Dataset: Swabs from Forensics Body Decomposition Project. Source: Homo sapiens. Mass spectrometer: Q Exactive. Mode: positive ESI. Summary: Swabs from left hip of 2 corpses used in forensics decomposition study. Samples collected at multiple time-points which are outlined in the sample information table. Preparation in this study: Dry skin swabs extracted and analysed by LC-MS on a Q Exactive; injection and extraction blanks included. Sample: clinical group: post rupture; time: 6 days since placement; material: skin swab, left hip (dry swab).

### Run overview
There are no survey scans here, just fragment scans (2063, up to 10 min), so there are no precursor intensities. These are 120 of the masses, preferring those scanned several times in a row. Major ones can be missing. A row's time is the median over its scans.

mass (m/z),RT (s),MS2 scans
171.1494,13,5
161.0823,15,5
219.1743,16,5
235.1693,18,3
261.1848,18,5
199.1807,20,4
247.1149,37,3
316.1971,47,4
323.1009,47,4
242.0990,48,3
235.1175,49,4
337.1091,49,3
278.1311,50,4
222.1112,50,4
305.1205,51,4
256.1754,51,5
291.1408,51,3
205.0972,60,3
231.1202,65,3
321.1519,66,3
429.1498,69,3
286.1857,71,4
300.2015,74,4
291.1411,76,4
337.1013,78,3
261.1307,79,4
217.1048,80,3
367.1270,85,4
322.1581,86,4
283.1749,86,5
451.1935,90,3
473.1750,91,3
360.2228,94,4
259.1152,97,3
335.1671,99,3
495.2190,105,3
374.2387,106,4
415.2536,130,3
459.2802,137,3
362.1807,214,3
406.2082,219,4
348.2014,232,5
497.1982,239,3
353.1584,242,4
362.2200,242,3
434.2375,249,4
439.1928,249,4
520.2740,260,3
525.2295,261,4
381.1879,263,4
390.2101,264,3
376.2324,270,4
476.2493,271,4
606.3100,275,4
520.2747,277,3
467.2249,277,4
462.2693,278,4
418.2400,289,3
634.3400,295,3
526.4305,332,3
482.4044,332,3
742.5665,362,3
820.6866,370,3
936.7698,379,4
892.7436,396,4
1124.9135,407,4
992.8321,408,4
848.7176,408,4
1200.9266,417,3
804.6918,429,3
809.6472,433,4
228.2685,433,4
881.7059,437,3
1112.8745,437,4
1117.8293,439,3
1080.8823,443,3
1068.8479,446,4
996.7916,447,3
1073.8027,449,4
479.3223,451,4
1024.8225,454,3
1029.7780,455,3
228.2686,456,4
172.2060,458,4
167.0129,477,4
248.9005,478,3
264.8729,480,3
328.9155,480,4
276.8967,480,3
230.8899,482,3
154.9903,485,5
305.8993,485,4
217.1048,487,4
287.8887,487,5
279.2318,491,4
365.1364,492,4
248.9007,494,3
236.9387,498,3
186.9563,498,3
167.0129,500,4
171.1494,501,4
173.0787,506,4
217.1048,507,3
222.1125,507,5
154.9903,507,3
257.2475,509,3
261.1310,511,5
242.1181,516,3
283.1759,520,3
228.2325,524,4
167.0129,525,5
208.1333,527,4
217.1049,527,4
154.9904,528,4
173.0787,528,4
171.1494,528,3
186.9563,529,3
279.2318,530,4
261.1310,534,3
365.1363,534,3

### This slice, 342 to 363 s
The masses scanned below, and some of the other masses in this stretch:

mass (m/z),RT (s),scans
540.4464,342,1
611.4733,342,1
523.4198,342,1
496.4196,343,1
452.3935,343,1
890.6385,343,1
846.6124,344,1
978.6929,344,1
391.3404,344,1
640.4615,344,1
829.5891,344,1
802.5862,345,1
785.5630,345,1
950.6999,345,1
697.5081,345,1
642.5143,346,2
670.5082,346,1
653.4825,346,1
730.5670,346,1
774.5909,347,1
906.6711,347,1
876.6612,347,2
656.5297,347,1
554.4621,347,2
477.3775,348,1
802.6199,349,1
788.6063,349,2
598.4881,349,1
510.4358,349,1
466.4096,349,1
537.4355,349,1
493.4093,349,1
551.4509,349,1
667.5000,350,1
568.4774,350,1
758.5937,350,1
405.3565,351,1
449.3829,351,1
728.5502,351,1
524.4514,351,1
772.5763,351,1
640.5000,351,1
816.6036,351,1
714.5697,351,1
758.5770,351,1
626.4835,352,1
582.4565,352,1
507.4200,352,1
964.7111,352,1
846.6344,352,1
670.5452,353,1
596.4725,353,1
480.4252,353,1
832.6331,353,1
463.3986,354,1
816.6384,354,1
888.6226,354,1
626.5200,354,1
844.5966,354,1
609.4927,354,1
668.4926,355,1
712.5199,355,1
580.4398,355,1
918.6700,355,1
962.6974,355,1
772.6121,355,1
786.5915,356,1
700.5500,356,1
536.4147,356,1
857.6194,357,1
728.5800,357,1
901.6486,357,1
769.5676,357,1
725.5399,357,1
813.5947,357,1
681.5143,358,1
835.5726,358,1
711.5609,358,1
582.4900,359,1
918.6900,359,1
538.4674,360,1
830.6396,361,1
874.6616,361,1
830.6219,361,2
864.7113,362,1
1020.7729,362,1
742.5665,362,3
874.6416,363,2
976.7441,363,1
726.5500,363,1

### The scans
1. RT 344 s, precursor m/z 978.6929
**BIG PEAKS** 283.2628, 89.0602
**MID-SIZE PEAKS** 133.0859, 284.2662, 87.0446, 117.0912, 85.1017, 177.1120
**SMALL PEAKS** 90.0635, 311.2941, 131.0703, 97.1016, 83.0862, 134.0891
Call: C48H100NO18+; most likely C48H96O18 as [M+NH4]+. No structure assigned. (p = 0.90).
Annotated peaks: 283.2628 = C18H35O2+ | 117.0912 = C6H13O2+ | 89.0602 = C4H9O2+ | 87.0446 = C4H7O2+ | 85.1017 = C6H13+
Ranked candidates for C48H96O18 [M+NH4]+: 0.22 CCCCCCCCCCCCCCCC(=O)OCCOCCOCCOCCOCCOCCOCCOCCOCCOCCOCCOCCOCCOCCOCCOCCO (in silico) | 0.78 other

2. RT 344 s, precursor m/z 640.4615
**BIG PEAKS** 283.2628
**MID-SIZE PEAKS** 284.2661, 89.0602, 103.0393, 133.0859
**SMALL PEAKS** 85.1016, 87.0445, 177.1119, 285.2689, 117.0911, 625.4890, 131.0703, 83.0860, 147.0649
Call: Tentatively CCCCCCCCCCCCCCCC(=O)OCCOCCOCCOCCOCCOCCOCCOCC(=O)O or a related isomer (C32H62O11, [M+NH4]+). (p = 0.68). Class: Carboxylic acids and derivatives.
Annotated peaks: 283.2628 = C18H35O2+ | 103.0393 = C4H7O3+ | 89.0602 = C4H9O2+ | 85.1016 = C6H13+

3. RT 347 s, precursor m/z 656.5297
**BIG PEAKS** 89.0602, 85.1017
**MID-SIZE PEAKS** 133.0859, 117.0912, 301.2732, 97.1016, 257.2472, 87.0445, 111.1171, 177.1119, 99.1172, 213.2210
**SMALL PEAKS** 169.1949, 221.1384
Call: Tentatively CCCCCCCCCCCCCCCCOCCOCCOCCOCCOCCOCCOCCOCCOCCO or a related isomer (C34H70O10, [M+NH4]+). (p = 0.52). Class: Organooxygen compounds.
Annotated peaks: 301.2732 = C18H37O3+ | 257.2472 = C16H33O2+ | 213.2210 = C14H29O+ | 169.1949 = C12H25+ | 117.0912 = C6H13O2+ | 111.1171 = C8H15+ | 99.1172 = C7H15+ | 97.1016 = C7H13+ | 87.0445 = C4H7O2+ | 85.1017 = C6H13+

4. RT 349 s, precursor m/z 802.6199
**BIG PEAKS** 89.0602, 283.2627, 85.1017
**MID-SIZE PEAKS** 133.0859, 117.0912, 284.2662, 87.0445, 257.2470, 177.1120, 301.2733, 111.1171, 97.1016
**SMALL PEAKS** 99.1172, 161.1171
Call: Fragments with one fitting formula: 111.1171 C8H15+, 99.1172 C7H15+, 97.1016 C7H13+, 89.0602 C4H9O2+, 87.0445 C4H7O2+, 85.1017 C6H13+. Possible markers: 89.0602 (polyethylene glycol unit).

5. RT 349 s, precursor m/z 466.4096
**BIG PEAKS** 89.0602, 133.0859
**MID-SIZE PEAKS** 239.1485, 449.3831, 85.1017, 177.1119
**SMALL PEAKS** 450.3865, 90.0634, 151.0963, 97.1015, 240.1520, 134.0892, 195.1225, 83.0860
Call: Tentatively CCCCCCCCCCCCCCCOCCOCCOCCOCCOCCO or a related isomer (C25H52O6, [M+NH4]+). (p = 0.54). Class: Organooxygen compounds.
Annotated peaks: 449.3831 = C25H53O6+ | 239.1485 = C10H23O6+ | 151.0963 = C6H15O4+ | 85.1017 = C6H13+

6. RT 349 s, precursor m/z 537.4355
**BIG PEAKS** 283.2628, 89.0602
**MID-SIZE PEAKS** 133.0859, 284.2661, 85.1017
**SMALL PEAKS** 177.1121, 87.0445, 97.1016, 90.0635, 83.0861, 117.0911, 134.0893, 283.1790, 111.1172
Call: Ion formula C29H61O8+; adduct and structure open. Another ion of the same compound would help confirm this. (p = 0.97).
Annotated peaks: 283.2628 = C18H35O2+ | 87.0445 = C4H7O2+ | 85.1017 = C6H13+

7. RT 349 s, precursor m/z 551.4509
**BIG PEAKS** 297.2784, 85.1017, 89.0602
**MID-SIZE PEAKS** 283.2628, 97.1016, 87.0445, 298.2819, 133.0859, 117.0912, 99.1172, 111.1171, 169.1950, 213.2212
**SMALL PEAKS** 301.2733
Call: C30H63O8+; most likely C30H62O8 as [M+H]+. No structure assigned. (p = 0.94). Class: Organooxygen compounds.
Annotated peaks: 301.2733 = C18H37O3+ | 297.2784 = C19H37O2+ | 283.2628 = C18H35O2+ | 213.2212 = C14H29O+ | 169.1950 = C12H25+ | 117.0912 = C6H13O2+ | 111.1171 = C8H15+ | 99.1172 = C7H15+ | 97.1016 = C7H13+ | 87.0445 = C4H7O2+ | 85.1017 = C6H13+

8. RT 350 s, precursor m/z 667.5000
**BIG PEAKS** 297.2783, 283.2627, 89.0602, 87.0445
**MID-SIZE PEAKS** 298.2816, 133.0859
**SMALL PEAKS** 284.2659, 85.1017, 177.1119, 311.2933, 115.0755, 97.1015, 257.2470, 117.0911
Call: Fragments with one fitting formula: 89.0602 C4H9O2+, 87.0445 C4H7O2+, 85.1017 C6H13+. Possible markers: 89.0602 (polyethylene glycol unit).

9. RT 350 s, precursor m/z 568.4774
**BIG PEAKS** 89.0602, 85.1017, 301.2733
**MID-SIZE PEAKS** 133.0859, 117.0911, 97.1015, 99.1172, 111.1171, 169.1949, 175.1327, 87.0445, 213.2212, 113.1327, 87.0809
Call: Appears at about the same time as scan 7, and the two masses fit one molecule, C30H62O8, as [M+H]+ there and [M+NH4]+ here. Tentatively CCCCCCCCCCCCOCC(C)OCC(C)OCC(C)OCC(C)OCCOCCOCCO or a related isomer (C30H62O8, [M+NH4]+). (p = 0.52). Class: Organooxygen compounds.
Annotated peaks: 301.2733 = C18H37O3+ | 213.2212 = C14H29O+ | 175.1327 = C9H19O3+ | 169.1949 = C12H25+ | 117.0911 = C6H13O2+ | 113.1327 = C8H17+ | 111.1171 = C8H15+ | 99.1172 = C7H15+ | 97.1015 = C7H13+ | 87.0809 = C5H11O+ | 87.0445 = C4H7O2+ | 85.1017 = C6H13+

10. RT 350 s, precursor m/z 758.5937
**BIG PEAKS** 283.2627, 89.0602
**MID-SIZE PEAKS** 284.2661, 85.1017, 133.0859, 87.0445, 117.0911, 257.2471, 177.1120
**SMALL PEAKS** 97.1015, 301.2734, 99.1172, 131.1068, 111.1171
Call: Fragments with one fitting formula: 97.1015 C7H13+, 89.0602 C4H9O2+, 87.0445 C4H7O2+, 85.1017 C6H13+. Possible markers: 89.0602 (polyethylene glycol unit).

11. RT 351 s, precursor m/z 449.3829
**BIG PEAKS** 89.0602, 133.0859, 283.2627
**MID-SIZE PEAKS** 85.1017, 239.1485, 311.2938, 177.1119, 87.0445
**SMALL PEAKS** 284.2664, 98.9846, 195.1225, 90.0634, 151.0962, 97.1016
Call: Comes out with scan 5, and together they fit one molecule, C25H52O6, as [M+NH4]+ there and [M+H]+ here. The ion is then C25H53O6+.
Annotated peaks: 239.1485 = C10H23O6+ | 195.1225 = C8H19O5+ | 151.0962 = C6H15O4+ | 87.0445 = C4H7O2+ | 85.1017 = C6H13+

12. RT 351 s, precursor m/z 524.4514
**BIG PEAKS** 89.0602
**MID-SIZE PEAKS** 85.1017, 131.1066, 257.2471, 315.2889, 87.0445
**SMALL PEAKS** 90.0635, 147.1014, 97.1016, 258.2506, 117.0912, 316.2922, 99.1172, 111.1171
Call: C28H62NO7+; most likely C28H58O7 as [M+NH4]+. No structure assigned. (p = 0.98). Class: Organooxygen compounds.
Annotated peaks: 257.2471 = C16H33O2+ | 147.1014 = C7H15O3+ | 131.1066 = C7H15O2+ | 97.1016 = C7H13+ | 87.0445 = C4H7O2+ | 85.1017 = C6H13+

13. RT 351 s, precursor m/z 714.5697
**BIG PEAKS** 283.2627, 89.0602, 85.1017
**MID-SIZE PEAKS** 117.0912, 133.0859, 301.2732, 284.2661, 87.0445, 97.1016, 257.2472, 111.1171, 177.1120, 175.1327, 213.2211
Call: Tentatively CCCCCCCCCCCCCCCCCOCCOCCOCCOCCOCCOCCOCCOCCOCCOCCO or a related isomer (C37H76O11, [M+NH4]+). (p = 0.51). Class: Organooxygen compounds.
Annotated peaks: 301.2732 = C18H37O3+ | 283.2627 = C18H35O2+ | 257.2472 = C16H33O2+ | 213.2211 = C14H29O+ | 175.1327 = C9H19O3+ | 117.0912 = C6H13O2+ | 111.1171 = C8H15+ | 97.1016 = C7H13+ | 87.0445 = C4H7O2+ | 85.1017 = C6H13+

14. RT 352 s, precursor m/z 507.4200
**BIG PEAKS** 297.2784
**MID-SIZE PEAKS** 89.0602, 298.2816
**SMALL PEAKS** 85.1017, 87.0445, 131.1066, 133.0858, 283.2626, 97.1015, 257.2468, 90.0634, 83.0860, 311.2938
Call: Best ion formula, uncertain: C28H59O7+. Another ion of the same compound would help confirm this. Much of the strong signal is not assigned to this ion.

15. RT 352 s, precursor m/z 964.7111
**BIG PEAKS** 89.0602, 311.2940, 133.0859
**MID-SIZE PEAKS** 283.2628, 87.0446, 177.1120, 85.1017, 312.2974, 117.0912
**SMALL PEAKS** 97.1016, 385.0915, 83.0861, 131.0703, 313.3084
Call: C48H102NO17+; most likely C48H98O17 as [M+NH4]+. No structure assigned. (p = 0.91).
Annotated peaks: 313.3084 = C20H41O2+ | 311.2940 = C20H39O2+ | 283.2628 = C18H35O2+ | 131.0703 = C6H11O3+ | 117.0912 = C6H13O2+ | 97.1016 = C7H13+ | 89.0602 = C4H9O2+ | 87.0446 = C4H7O2+ | 85.1017 = C6H13+ | 83.0861 = C6H11+

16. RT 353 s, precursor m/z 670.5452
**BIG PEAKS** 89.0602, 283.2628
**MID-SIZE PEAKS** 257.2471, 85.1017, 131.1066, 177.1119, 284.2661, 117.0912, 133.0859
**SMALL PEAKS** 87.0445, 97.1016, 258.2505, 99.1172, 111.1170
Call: Tentatively CCCCCCCCCCCCCCOCC(C)OCC(C)OCC(C)OCCOCCOCCOCCOCCOCCO or a related isomer (C35H72O10, [M+NH4]+). (p = 0.51). Class: Organooxygen compounds.
Annotated peaks: 283.2628 = C18H35O2+ | 257.2471 = C16H33O2+ | 131.1066 = C7H15O2+ | 117.0912 = C6H13O2+ | 111.1170 = C8H15+ | 99.1172 = C7H15+ | 97.1016 = C7H13+ | 87.0445 = C4H7O2+ | 85.1017 = C6H13+

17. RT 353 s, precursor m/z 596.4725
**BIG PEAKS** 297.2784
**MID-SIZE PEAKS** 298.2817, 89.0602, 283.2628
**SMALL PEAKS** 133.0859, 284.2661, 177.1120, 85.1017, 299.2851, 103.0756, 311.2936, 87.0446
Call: C31H66NO9+; most likely C31H62O9 as [M+NH4]+. No structure assigned. (p = 0.91). Class: Fatty Acyls.
Annotated peaks: 297.2784 = C19H37O2+ | 283.2628 = C18H35O2+
Ranked candidates for C31H62O9 [M+NH4]+: 0.20 CCCCCCCCCCCCCCCCC(=O)OCCOCCOCCOCCOCCOCCOCCO (in silico) | 0.80 other

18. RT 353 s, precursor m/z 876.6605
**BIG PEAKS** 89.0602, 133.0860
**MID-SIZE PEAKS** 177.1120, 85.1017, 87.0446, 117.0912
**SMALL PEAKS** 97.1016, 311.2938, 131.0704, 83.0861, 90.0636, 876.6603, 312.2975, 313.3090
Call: C44H94NO15+; most likely C44H90O15 as [M+NH4]+. No structure assigned. (p = 0.96). Class: Organooxygen compounds.
Annotated peaks: 876.6603 = C44H94NO15+ (precursor) | 311.2938 = C20H39O2+ | 131.0704 = C6H11O3+ | 117.0912 = C6H13O2+ | 97.1016 = C7H13+ | 89.0602 = C4H9O2+ | 87.0446 = C4H7O2+ | 85.1017 = C6H13+ | 83.0861 = C6H11+
Ranked candidates for C44H90O15 [M+NH4]+: 0.43 CCCCCCCCCCCCCCCCOCCOCCOCCOCCOCCOCCOCCOCCOCCOCCOCCOCCOCCOCCO | 0.57 other

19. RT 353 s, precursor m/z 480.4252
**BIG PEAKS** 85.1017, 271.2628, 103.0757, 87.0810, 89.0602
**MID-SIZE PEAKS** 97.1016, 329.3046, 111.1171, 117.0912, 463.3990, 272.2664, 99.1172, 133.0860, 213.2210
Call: C26H58NO6+; most likely C26H54O6 as [M+NH4]+. No structure assigned. (p = 0.88). Class: Organooxygen compounds.
Annotated peaks: 463.3990 = C26H55O6+ | 213.2210 = C14H29O+ | 117.0912 = C6H13O2+ | 111.1171 = C8H15+ | 103.0757 = C5H11O2+ | 99.1172 = C7H15+ | 97.1016 = C7H13+ | 87.0810 = C5H11O+ | 85.1017 = C6H13+
Ranked candidates for C26H54O6 [M+NH4]+: 0.10 CCCCCCCCCCCCOCCOCC(C)OCC(C)OCC(C)OCC(C)O (in silico) | 0.90 other

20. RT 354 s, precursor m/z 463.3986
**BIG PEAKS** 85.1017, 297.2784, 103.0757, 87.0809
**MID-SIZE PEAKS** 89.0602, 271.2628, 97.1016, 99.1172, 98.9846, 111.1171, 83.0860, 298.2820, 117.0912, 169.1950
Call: Elutes with scan 19, and together they fit one molecule, C26H54O6, as [M+NH4]+ there and [M+H]+ here. The ion is then C26H55O6+.
Annotated peaks: 271.2628 = C17H35O2+ | 169.1950 = C12H25+ | 117.0912 = C6H13O2+ | 111.1171 = C8H15+ | 103.0757 = C5H11O2+ | 99.1172 = C7H15+ | 97.1016 = C7H13+ | 87.0809 = C5H11O+ | 85.1017 = C6H13+ | 83.0860 = C6H11+

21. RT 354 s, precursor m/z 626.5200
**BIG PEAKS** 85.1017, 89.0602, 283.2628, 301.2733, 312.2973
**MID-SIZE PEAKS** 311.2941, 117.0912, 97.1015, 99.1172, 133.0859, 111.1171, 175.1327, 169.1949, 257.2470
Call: C33H72NO9+; most likely C33H68O9 as [M+NH4]+. No structure assigned. (p = 0.90). Class: Organooxygen compounds.
Annotated peaks: 311.2941 = C20H39O2+ | 301.2733 = C18H37O3+ | 283.2628 = C18H35O2+ | 257.2470 = C16H33O2+ | 175.1327 = C9H19O3+ | 169.1949 = C12H25+ | 117.0912 = C6H13O2+ | 111.1171 = C8H15+ | 99.1172 = C7H15+ | 97.1015 = C7H13+ | 85.1017 = C6H13+
Ranked candidates for C33H68O9 [M+NH4]+: 0.08 CCCCCCCCCCCCOCCOCCOCCOC(C)COC(C)COC(C)COC(C)COC(C)CO (in silico) | 0.03 CCCCCCCCCCCCOCCOCCOCCOCC(C)OCC(C)OCC(C)OCC(C)OCC(C)O (in silico) | 0.89 other

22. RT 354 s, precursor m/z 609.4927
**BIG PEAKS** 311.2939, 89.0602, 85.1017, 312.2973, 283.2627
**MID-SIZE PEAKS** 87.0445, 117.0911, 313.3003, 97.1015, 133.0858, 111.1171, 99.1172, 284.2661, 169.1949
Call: Elutes with scan 21, and the two masses fit one molecule, C33H68O9, as [M+NH4]+ there and [M+H]+ here. Tentatively CCCCCCCCCCCCOCC(C)OCC(C)OCC(C)OCC(C)OCC(C)OCCOCCOCCO or a related isomer (C33H68O9, [M+H]+). (p = 0.50). Class: Organooxygen compounds.
Annotated peaks: 311.2939 = C20H39O2+ | 283.2627 = C18H35O2+ | 169.1949 = C12H25+ | 117.0911 = C6H13O2+ | 111.1171 = C8H15+ | 99.1172 = C7H15+ | 97.1015 = C7H13+ | 87.0445 = C4H7O2+ | 85.1017 = C6H13+

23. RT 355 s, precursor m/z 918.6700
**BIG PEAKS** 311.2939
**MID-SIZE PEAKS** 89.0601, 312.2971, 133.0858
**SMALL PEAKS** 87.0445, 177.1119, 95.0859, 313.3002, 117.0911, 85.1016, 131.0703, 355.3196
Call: Likely CCCCCCCCCCCCCCCCCC(=O)OCCOCCOCCOCCOCCOCCOCCOCCOCCOCCOCCOCCOCCOCCO or a close isomer (C46H92O16, [M+NH4]+). (p = 0.70). Class: Fatty Acyls.
Annotated peaks: 311.2939 = C20H39O2+ | 89.0601 = C4H9O2+

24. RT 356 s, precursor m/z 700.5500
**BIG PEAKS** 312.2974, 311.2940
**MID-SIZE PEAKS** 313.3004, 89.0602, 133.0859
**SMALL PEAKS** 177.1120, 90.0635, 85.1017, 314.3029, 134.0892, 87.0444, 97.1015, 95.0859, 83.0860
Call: Best ion formula, uncertain: C36H78NO11+. A better scan would help confirm this.

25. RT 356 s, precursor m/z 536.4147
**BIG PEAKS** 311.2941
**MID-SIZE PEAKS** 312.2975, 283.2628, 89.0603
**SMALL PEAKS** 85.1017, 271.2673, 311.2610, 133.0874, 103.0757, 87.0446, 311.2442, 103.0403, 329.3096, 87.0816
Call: Tentatively CCCCCCCCCCCCCCCCCC(=O)OCCOCCOCCOCCOCC(=O)O or a related isomer (C28H54O8, [M+NH4]+). (p = 0.55).
Annotated peaks: 311.2941 = C20H39O2+ | 283.2628 = C18H35O2+ | 85.1017 = C6H13+

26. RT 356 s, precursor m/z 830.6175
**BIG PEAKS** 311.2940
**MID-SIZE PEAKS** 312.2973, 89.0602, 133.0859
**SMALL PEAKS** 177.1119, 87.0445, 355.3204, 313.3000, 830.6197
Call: Likely CCCCCCCCCCCCCCCCCC(=O)OCCOCCOCCOCCOCCOCCOCCOCCOCCOCCOCCOCCO or a close isomer (C42H84O14, [M+NH4]+). (p = 0.73). Class: Fatty Acyls.
Annotated peaks: 830.6197 = C42H88NO14+ (precursor) | 311.2940 = C20H39O2+ | 89.0602 = C4H9O2+

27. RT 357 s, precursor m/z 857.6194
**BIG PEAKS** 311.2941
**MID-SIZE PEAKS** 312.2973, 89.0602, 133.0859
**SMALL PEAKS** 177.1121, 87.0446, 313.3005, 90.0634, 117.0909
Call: Best ion formula, uncertain: C44H89O15+. (p = 0.73).
Annotated peaks: 311.2941 = C20H39O2+ | 89.0602 = C4H9O2+

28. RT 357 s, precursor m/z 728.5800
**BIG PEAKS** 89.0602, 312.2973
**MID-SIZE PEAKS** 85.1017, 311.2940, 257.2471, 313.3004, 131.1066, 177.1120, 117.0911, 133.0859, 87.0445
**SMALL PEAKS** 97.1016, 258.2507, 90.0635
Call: Ion formula C38H82NO11+; adduct and structure open. (p = 0.94). Class: Organooxygen compounds.
Annotated peaks: 311.2940 = C20H39O2+ | 257.2471 = C16H33O2+ | 131.1066 = C7H15O2+ | 117.0911 = C6H13O2+ | 97.1016 = C7H13+ | 87.0445 = C4H7O2+ | 85.1017 = C6H13+

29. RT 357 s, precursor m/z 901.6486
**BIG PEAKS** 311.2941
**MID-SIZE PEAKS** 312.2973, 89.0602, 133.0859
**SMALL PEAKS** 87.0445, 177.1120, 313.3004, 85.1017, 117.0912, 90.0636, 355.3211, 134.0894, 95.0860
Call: Appears at about the same time as scan 23, and together they fit one molecule, C46H92O16, as [M+NH4]+ there and [M+H]+ here. That would make the ion C46H93O16+.
Annotated peaks: 311.2941 = C20H39O2+ | 89.0602 = C4H9O2+ | 87.0445 = C4H7O2+
Ranked candidates for C46H92O16 [M+H]+: 0.49 CCCCCCCCCCCCCCCCCC(=O)OCCOCCOCCOCCOCCOCCOCCOCCOCCOCCOCCOCCOCCOCCO | 0.51 other

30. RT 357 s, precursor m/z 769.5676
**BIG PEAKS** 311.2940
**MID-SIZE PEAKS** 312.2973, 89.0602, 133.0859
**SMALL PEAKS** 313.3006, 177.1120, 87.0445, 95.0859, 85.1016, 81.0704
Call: Tentatively CCCCCCCCCCCCCCCCCC(=O)OCCOCCOCCOCCOCCOCCOCCOCCOCCOCCOCCO or a related isomer (C40H80O13, [M+H]+). (p = 0.67).
Annotated peaks: 311.2940 = C20H39O2+ | 89.0602 = C4H9O2+

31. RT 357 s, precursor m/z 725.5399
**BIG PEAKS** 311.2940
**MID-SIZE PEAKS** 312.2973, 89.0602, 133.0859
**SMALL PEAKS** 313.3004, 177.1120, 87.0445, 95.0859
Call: Tentatively CCCCCCCCCCCCCCCCCC(=O)OCCOCCOCCOCCOCCOCCOCCOCCOCCOCCO or a related isomer (C38H76O12, [M+H]+). (p = 0.58).
Annotated peaks: 311.2940 = C20H39O2+ | 89.0602 = C4H9O2+

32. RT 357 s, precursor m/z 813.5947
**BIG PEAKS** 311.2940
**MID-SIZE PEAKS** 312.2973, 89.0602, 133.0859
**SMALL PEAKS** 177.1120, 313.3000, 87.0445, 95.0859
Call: Appears at about the same time as scan 26, and together they fit one molecule, C42H84O14, as [M+NH4]+ there and [M+H]+ here. Tentatively CCCCCCCCCCCCCCCCCC(=O)OCCOCCOCCOCCOCCOCCOCCOCCOCCOCCOCCOCCO or a related isomer (C42H84O14, [M+H]+). (p = 0.68). Class: Fatty Acyls.
Annotated peaks: 311.2940 = C20H39O2+ | 89.0602 = C4H9O2+

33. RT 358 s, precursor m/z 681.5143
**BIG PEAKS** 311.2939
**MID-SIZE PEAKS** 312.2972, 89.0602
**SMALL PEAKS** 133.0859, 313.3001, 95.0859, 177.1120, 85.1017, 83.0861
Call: Tentatively CCCCCCCCCCCCCCCCCC(=O)OCCOCCOCCOCCOCCOCCOCCOCCOCCO or a related isomer (C36H72O11, [M+H]+). (p = 0.68). Class: Fatty Acyls.
Annotated peaks: 311.2939 = C20H39O2+ | 89.0602 = C4H9O2+

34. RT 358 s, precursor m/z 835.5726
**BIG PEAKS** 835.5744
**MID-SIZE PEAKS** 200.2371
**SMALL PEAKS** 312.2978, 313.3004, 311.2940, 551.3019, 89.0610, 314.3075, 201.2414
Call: Comes out with scan 26, and together they fit one molecule, C42H84O14, as [M+NH4]+ there and [M+Na]+ here. That would make the ion C42H84NaO14+.

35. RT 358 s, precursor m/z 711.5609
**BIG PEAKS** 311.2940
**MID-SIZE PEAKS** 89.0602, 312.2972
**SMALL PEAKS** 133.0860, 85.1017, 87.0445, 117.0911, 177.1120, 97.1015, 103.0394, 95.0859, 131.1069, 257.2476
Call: Ion formula C38H79O11+; adduct and structure open. Another ion of the same compound would help confirm this. (p = 0.91).
Annotated peaks: 311.2940 = C20H39O2+ | 85.1017 = C6H13+

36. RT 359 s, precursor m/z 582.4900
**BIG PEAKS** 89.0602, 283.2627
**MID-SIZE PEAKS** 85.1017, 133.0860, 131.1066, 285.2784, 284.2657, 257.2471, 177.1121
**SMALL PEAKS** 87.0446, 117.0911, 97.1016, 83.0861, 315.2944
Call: C31H68NO8+; most likely C31H64O8 as [M+NH4]+. No structure assigned. (p = 0.92). Class: Organooxygen compounds.
Annotated peaks: 285.2784 = C18H37O2+ | 283.2627 = C18H35O2+ | 257.2471 = C16H33O2+ | 131.1066 = C7H15O2+ | 117.0911 = C6H13O2+ | 97.1016 = C7H13+ | 87.0446 = C4H7O2+ | 85.1017 = C6H13+ | 83.0861 = C6H11+

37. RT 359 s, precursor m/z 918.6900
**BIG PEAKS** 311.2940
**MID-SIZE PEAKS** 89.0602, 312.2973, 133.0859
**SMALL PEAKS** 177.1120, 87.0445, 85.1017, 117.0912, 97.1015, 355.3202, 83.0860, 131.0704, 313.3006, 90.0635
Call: Fragments with one fitting formula: 89.0602 C4H9O2+, 87.0445 C4H7O2+, 85.1017 C6H13+. Possible markers: 89.0602 (polyethylene glycol unit).

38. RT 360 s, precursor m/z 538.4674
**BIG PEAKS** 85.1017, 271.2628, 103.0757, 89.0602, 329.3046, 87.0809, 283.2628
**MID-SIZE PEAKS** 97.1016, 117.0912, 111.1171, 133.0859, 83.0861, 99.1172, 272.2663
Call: C29H64NO7+; most likely C29H60O7 as [M+NH4]+. No structure assigned. (p = 0.97). Class: Organooxygen compounds.
Annotated peaks: 283.2628 = C18H35O2+ | 271.2628 = C17H35O2+ | 117.0912 = C6H13O2+ | 111.1171 = C8H15+ | 103.0757 = C5H11O2+ | 99.1172 = C7H15+ | 97.1016 = C7H13+ | 87.0809 = C5H11O+ | 85.1017 = C6H13+ | 83.0861 = C6H11+

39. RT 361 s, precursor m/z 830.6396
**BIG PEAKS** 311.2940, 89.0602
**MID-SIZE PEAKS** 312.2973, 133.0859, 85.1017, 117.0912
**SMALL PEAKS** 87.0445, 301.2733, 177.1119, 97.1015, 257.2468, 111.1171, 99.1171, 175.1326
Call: Fragments with one fitting formula: 89.0602 C4H9O2+, 87.0445 C4H7O2+, 85.1017 C6H13+. Possible markers: 89.0602 (polyethylene glycol unit).

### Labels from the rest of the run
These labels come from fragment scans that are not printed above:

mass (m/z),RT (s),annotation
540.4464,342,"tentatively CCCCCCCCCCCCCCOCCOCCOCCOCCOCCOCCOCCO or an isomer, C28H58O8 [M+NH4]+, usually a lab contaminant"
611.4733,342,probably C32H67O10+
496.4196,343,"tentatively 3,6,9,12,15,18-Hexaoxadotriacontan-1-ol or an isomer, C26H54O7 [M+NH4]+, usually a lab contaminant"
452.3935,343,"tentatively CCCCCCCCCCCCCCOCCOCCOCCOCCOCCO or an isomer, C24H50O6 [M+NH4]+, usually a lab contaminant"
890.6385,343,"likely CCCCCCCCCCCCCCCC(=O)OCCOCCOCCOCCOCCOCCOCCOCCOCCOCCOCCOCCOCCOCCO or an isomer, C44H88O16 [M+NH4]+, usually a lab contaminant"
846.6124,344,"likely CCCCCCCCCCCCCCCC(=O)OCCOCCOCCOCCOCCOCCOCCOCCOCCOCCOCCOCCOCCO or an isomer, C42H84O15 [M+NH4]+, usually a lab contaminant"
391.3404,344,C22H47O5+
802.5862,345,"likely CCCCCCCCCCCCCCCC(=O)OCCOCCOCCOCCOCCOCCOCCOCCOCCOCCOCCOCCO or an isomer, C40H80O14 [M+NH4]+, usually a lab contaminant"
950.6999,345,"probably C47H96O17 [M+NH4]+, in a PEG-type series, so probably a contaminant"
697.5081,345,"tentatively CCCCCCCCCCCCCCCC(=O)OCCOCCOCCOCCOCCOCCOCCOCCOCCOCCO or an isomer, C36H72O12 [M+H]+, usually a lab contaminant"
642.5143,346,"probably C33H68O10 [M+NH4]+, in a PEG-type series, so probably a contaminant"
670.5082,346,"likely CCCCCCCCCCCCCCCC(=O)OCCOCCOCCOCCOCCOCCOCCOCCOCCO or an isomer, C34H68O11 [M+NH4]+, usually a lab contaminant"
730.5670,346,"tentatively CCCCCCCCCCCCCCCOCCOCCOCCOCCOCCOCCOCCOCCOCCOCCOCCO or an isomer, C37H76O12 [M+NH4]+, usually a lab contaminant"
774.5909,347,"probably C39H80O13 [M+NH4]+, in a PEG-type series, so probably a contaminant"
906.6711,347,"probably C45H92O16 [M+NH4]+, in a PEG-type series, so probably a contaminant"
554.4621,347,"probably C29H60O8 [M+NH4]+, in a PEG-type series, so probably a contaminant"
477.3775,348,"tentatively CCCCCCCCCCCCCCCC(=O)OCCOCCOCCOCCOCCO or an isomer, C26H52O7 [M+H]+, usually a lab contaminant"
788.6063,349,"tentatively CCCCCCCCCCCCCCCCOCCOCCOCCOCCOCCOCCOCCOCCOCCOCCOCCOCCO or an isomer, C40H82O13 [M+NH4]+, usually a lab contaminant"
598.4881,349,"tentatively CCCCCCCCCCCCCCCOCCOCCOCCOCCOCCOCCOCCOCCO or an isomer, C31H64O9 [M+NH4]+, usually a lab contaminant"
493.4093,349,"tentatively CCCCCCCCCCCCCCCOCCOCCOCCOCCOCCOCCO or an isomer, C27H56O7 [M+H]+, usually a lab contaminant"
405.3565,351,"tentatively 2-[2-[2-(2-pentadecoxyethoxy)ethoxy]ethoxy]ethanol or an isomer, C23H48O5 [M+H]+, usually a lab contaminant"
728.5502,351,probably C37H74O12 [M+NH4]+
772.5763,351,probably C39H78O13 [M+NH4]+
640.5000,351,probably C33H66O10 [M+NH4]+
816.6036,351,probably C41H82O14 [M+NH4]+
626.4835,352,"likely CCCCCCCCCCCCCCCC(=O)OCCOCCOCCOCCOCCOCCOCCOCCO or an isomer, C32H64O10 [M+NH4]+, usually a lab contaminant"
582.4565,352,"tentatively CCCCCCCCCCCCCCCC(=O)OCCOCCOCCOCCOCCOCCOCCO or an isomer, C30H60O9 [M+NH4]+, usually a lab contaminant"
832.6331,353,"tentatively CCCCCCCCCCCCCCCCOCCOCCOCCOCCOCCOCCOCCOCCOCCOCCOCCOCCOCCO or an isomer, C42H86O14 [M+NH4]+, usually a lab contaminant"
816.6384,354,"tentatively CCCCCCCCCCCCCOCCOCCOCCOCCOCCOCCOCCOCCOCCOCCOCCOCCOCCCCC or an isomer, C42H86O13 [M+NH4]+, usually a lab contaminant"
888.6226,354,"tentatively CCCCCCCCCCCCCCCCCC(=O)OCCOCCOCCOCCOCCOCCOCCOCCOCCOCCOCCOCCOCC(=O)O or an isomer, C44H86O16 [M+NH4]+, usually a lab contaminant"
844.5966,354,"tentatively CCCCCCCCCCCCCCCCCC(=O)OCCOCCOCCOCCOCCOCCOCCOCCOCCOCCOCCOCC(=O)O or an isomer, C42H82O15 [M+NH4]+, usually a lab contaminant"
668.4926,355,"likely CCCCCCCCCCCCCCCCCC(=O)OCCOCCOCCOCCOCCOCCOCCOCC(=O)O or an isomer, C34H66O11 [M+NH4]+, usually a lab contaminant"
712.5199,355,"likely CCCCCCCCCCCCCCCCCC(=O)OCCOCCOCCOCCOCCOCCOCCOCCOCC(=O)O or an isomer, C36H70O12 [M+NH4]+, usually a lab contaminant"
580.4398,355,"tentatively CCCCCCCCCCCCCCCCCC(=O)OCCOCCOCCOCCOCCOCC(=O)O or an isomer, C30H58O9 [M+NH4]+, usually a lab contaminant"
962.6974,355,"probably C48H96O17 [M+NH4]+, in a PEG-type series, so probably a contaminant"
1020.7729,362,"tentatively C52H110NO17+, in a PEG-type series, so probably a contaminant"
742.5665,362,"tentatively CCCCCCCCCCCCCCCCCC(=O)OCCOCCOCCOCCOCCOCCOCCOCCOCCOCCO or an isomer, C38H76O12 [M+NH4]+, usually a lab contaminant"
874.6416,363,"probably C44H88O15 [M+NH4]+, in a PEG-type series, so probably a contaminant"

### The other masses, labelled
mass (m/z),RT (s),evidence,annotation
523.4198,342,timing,"probably [M+H]+ of the molecule that gives 540.4464 (tentatively CCCCCCCCCCCCCCOCCOCCOCCOCCOCCOCCOCCO or an isomer), usually a lab contaminant"
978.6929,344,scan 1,"probably C48H96O18 [M+NH4]+, in a PEG-type series, so probably a contaminant"
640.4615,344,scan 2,"tentatively CCCCCCCCCCCCCCCC(=O)OCCOCCOCCOCCOCCOCCOCCOCC(=O)O or an isomer, C32H62O11 [M+NH4]+, usually a lab contaminant"
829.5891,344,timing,"probably [M+H]+ of the molecule that gives 846.6124 (C42H84O15), usually a lab contaminant"
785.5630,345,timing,"probably [M+H]+ of the molecule that gives 802.5862 (C40H80O14), usually a lab contaminant"
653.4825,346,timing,"probably [M+H]+ of the molecule that gives 670.5082 (C34H68O11), usually a lab contaminant"
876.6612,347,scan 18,probably C44H90O15 [M+NH4]+
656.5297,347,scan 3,"tentatively CCCCCCCCCCCCCCCCOCCOCCOCCOCCOCCOCCOCCOCCOCCO or an isomer, C34H70O10 [M+NH4]+, usually a lab contaminant"
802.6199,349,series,"probably a PEG-type polymer or detergent, in a series with steps of C2H4O"
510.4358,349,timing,"probably [M+NH4]+ of the molecule that gives 493.4093 (tentatively CCCCCCCCCCCCCCCOCCOCCOCCOCCOCCOCCO or an isomer), usually a lab contaminant"
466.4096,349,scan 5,"tentatively CCCCCCCCCCCCCCCOCCOCCOCCOCCOCCO or an isomer, C25H52O6 [M+NH4]+, usually a lab contaminant"
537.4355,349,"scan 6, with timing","probably [M+H]+ of the molecule that gives 554.4621 (C29H60O8), in a PEG-type series, so probably a contaminant"
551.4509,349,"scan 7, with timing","probably [M+H]+ of the molecule that gives 568.4774 (C30H62O8), usually a lab contaminant"
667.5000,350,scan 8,unknown
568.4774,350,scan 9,"tentatively CCCCCCCCCCCCOCC(C)OCC(C)OCC(C)OCC(C)OCCOCCOCCO or an isomer, C30H62O8 [M+NH4]+, usually a lab contaminant"
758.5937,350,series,"probably a PEG-type polymer or detergent, in a series with steps of C2H4O"
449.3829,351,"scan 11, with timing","probably [M+H]+ of the molecule that gives 466.4096 (tentatively CCCCCCCCCCCCCCCOCCOCCOCCOCCOCCO or an isomer), usually a lab contaminant"
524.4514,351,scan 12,"probably C28H58O7 [M+NH4]+, in a PEG-type series, so probably a contaminant"
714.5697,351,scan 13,"tentatively CCCCCCCCCCCCCCCCCOCCOCCOCCOCCOCCOCCOCCOCCOCCOCCO or an isomer, C37H76O11 [M+NH4]+, usually a lab contaminant"
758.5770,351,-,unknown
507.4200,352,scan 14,tentatively C28H59O7+ (the spectrum may be mixed)
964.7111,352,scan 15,probably C48H98O17 [M+NH4]+
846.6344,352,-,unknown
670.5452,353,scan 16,"tentatively CCCCCCCCCCCCCCOCC(C)OCC(C)OCC(C)OCCOCCOCCOCCOCCOCCO or an isomer, C35H72O10 [M+NH4]+, usually a lab contaminant"
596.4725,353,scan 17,probably C31H62O9 [M+NH4]+
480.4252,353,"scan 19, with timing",probably [M+NH4]+ of the molecule that gives 463.3986 (C26H54O6)
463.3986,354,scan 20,probably C26H54O6 [M+H]+
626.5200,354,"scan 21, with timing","probably [M+NH4]+ of the molecule that gives 609.4927 (C33H68O9), usually a lab contaminant"
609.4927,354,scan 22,"tentatively CCCCCCCCCCCCOCC(C)OCC(C)OCC(C)OCC(C)OCC(C)OCCOCCOCCO or an isomer, C33H68O9 [M+H]+, usually a lab contaminant"
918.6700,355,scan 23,"likely CCCCCCCCCCCCCCCCCC(=O)OCCOCCOCCOCCOCCOCCOCCOCCOCCOCCOCCOCCOCCOCCO or an isomer, C46H92O16 [M+NH4]+, usually a lab contaminant"
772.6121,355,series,"probably a PEG-type polymer or detergent, in a series with steps of C2H4O"
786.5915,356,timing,"probably [M+NH4]+ of the molecule that gives 769.5676 (C40H80O13), usually a lab contaminant"
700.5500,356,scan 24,tentatively C36H78NO11+
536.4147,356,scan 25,"tentatively CCCCCCCCCCCCCCCCCC(=O)OCCOCCOCCOCCOCC(=O)O or an isomer, C28H54O8 [M+NH4]+, usually a lab contaminant"
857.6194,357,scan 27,tentatively C44H89O15+
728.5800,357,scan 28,"C38H82NO11+, in a PEG-type series, so probably a contaminant"
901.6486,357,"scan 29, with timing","probably [M+H]+ of the molecule that gives 918.6700 (C46H92O16), usually a lab contaminant"
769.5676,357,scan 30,"tentatively CCCCCCCCCCCCCCCCCC(=O)OCCOCCOCCOCCOCCOCCOCCOCCOCCOCCOCCO or an isomer, C40H80O13 [M+H]+, usually a lab contaminant"
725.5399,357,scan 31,"tentatively CCCCCCCCCCCCCCCCCC(=O)OCCOCCOCCOCCOCCOCCOCCOCCOCCOCCO or an isomer, C38H76O12 [M+H]+, usually a lab contaminant"
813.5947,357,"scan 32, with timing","probably [M+H]+ of the molecule that gives 830.6219 (C42H84O14), usually a lab contaminant"
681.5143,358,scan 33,"tentatively CCCCCCCCCCCCCCCCCC(=O)OCCOCCOCCOCCOCCOCCOCCOCCOCCO or an isomer, C36H72O11 [M+H]+, usually a lab contaminant"
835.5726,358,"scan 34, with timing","probably [M+Na]+ of the molecule that gives 830.6219 (C42H84O14), usually a lab contaminant"
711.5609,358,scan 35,probably C38H79O11+
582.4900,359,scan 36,"probably C31H64O8 [M+NH4]+, in a PEG-type series, so probably a contaminant"
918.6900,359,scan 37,unknown
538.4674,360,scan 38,"probably C29H60O7 [M+NH4]+, in a PEG-type series, so probably a contaminant"
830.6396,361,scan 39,unknown
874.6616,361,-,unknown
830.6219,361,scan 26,"likely CCCCCCCCCCCCCCCCCC(=O)OCCOCCOCCOCCOCCOCCOCCOCCOCCOCCOCCOCCO or an isomer, C42H84O14 [M+NH4]+, usually a lab contaminant"
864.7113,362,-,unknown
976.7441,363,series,"probably a PEG-type polymer or detergent, in a series with steps of C2H4O"
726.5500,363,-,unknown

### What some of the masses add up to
- At 342 s, 2 masses probably come from one molecule, tentatively CCCCCCCCCCCCCCOCCOCCOCCOCCOCCOCCOCCO or an isomer (C28H58O8), usually a lab contaminant: 540.4464 [M+NH4]+ and 523.4198 [M+H]+.
- At 344 s, 2 masses probably come from one molecule, likely CCCCCCCCCCCCCCCC(=O)OCCOCCOCCOCCOCCOCCOCCOCCOCCOCCOCCOCCOCCO or an isomer (C42H84O15), usually a lab contaminant: 846.6124 [M+NH4]+ and 829.5891 [M+H]+.
- At 345 s, 2 masses probably come from one molecule, likely CCCCCCCCCCCCCCCC(=O)OCCOCCOCCOCCOCCOCCOCCOCCOCCOCCOCCOCCO or an isomer (C40H80O14), usually a lab contaminant: 802.5862 [M+NH4]+ and 785.5630 [M+H]+.
- At 346 s, 2 masses probably come from one molecule, likely CCCCCCCCCCCCCCCC(=O)OCCOCCOCCOCCOCCOCCOCCOCCOCCO or an isomer (C34H68O11), usually a lab contaminant: 670.5082 [M+NH4]+ and 653.4825 [M+H]+.
- At 347 s, 2 masses probably come from one molecule, C29H60O8, in a PEG-type series, so probably a contaminant: 554.4621 [M+NH4]+ and 537.4355 [M+H]+.
- At 349 s, 2 masses probably come from one molecule, tentatively CCCCCCCCCCCCCCCOCCOCCOCCOCCOCCO or an isomer (C25H52O6), usually a lab contaminant: 466.4096 [M+NH4]+ and 449.3829 [M+H]+.
- At 349 s, 2 masses probably come from one molecule, tentatively CCCCCCCCCCCCCCCOCCOCCOCCOCCOCCOCCO or an isomer (C27H56O7), usually a lab contaminant: 493.4093 [M+H]+ and 510.4358 [M+NH4]+.
- At 350 s, 2 masses probably come from one molecule, tentatively CCCCCCCCCCCCOCC(C)OCC(C)OCC(C)OCC(C)OCCOCCOCCO or an isomer (C30H62O8), usually a lab contaminant: 568.4774 [M+NH4]+ and 551.4509 [M+H]+.
- At 354 s, 2 masses probably come from one molecule, C26H54O6: 463.3986 [M+H]+ and 480.4252 [M+NH4]+.
- At 354 s, 2 masses probably come from one molecule, tentatively CCCCCCCCCCCCOCC(C)OCC(C)OCC(C)OCC(C)OCC(C)OCCOCCOCCO or an isomer (C33H68O9), usually a lab contaminant: 609.4927 [M+H]+ and 626.5200 [M+NH4]+.
- At 355 s, 2 masses probably come from one molecule, likely CCCCCCCCCCCCCCCCCC(=O)OCCOCCOCCOCCOCCOCCOCCOCCOCCOCCOCCOCCOCCOCCO or an isomer (C46H92O16), usually a lab contaminant: 918.6700 [M+NH4]+ and 901.6486 [M+H]+.
- At 357 s, 2 masses probably come from one molecule, tentatively CCCCCCCCCCCCCCCCCC(=O)OCCOCCOCCOCCOCCOCCOCCOCCOCCOCCOCCO or an isomer (C40H80O13), usually a lab contaminant: 769.5676 [M+H]+ and 786.5915 [M+NH4]+.
- At 361 s, 3 masses probably come from one molecule, likely CCCCCCCCCCCCCCCCCC(=O)OCCOCCOCCOCCOCCOCCOCCOCCOCCOCCOCCOCCO or an isomer (C42H84O14), usually a lab contaminant: 830.6219 [M+NH4]+, 813.5947 [M+H]+ and 835.5726 [M+Na]+.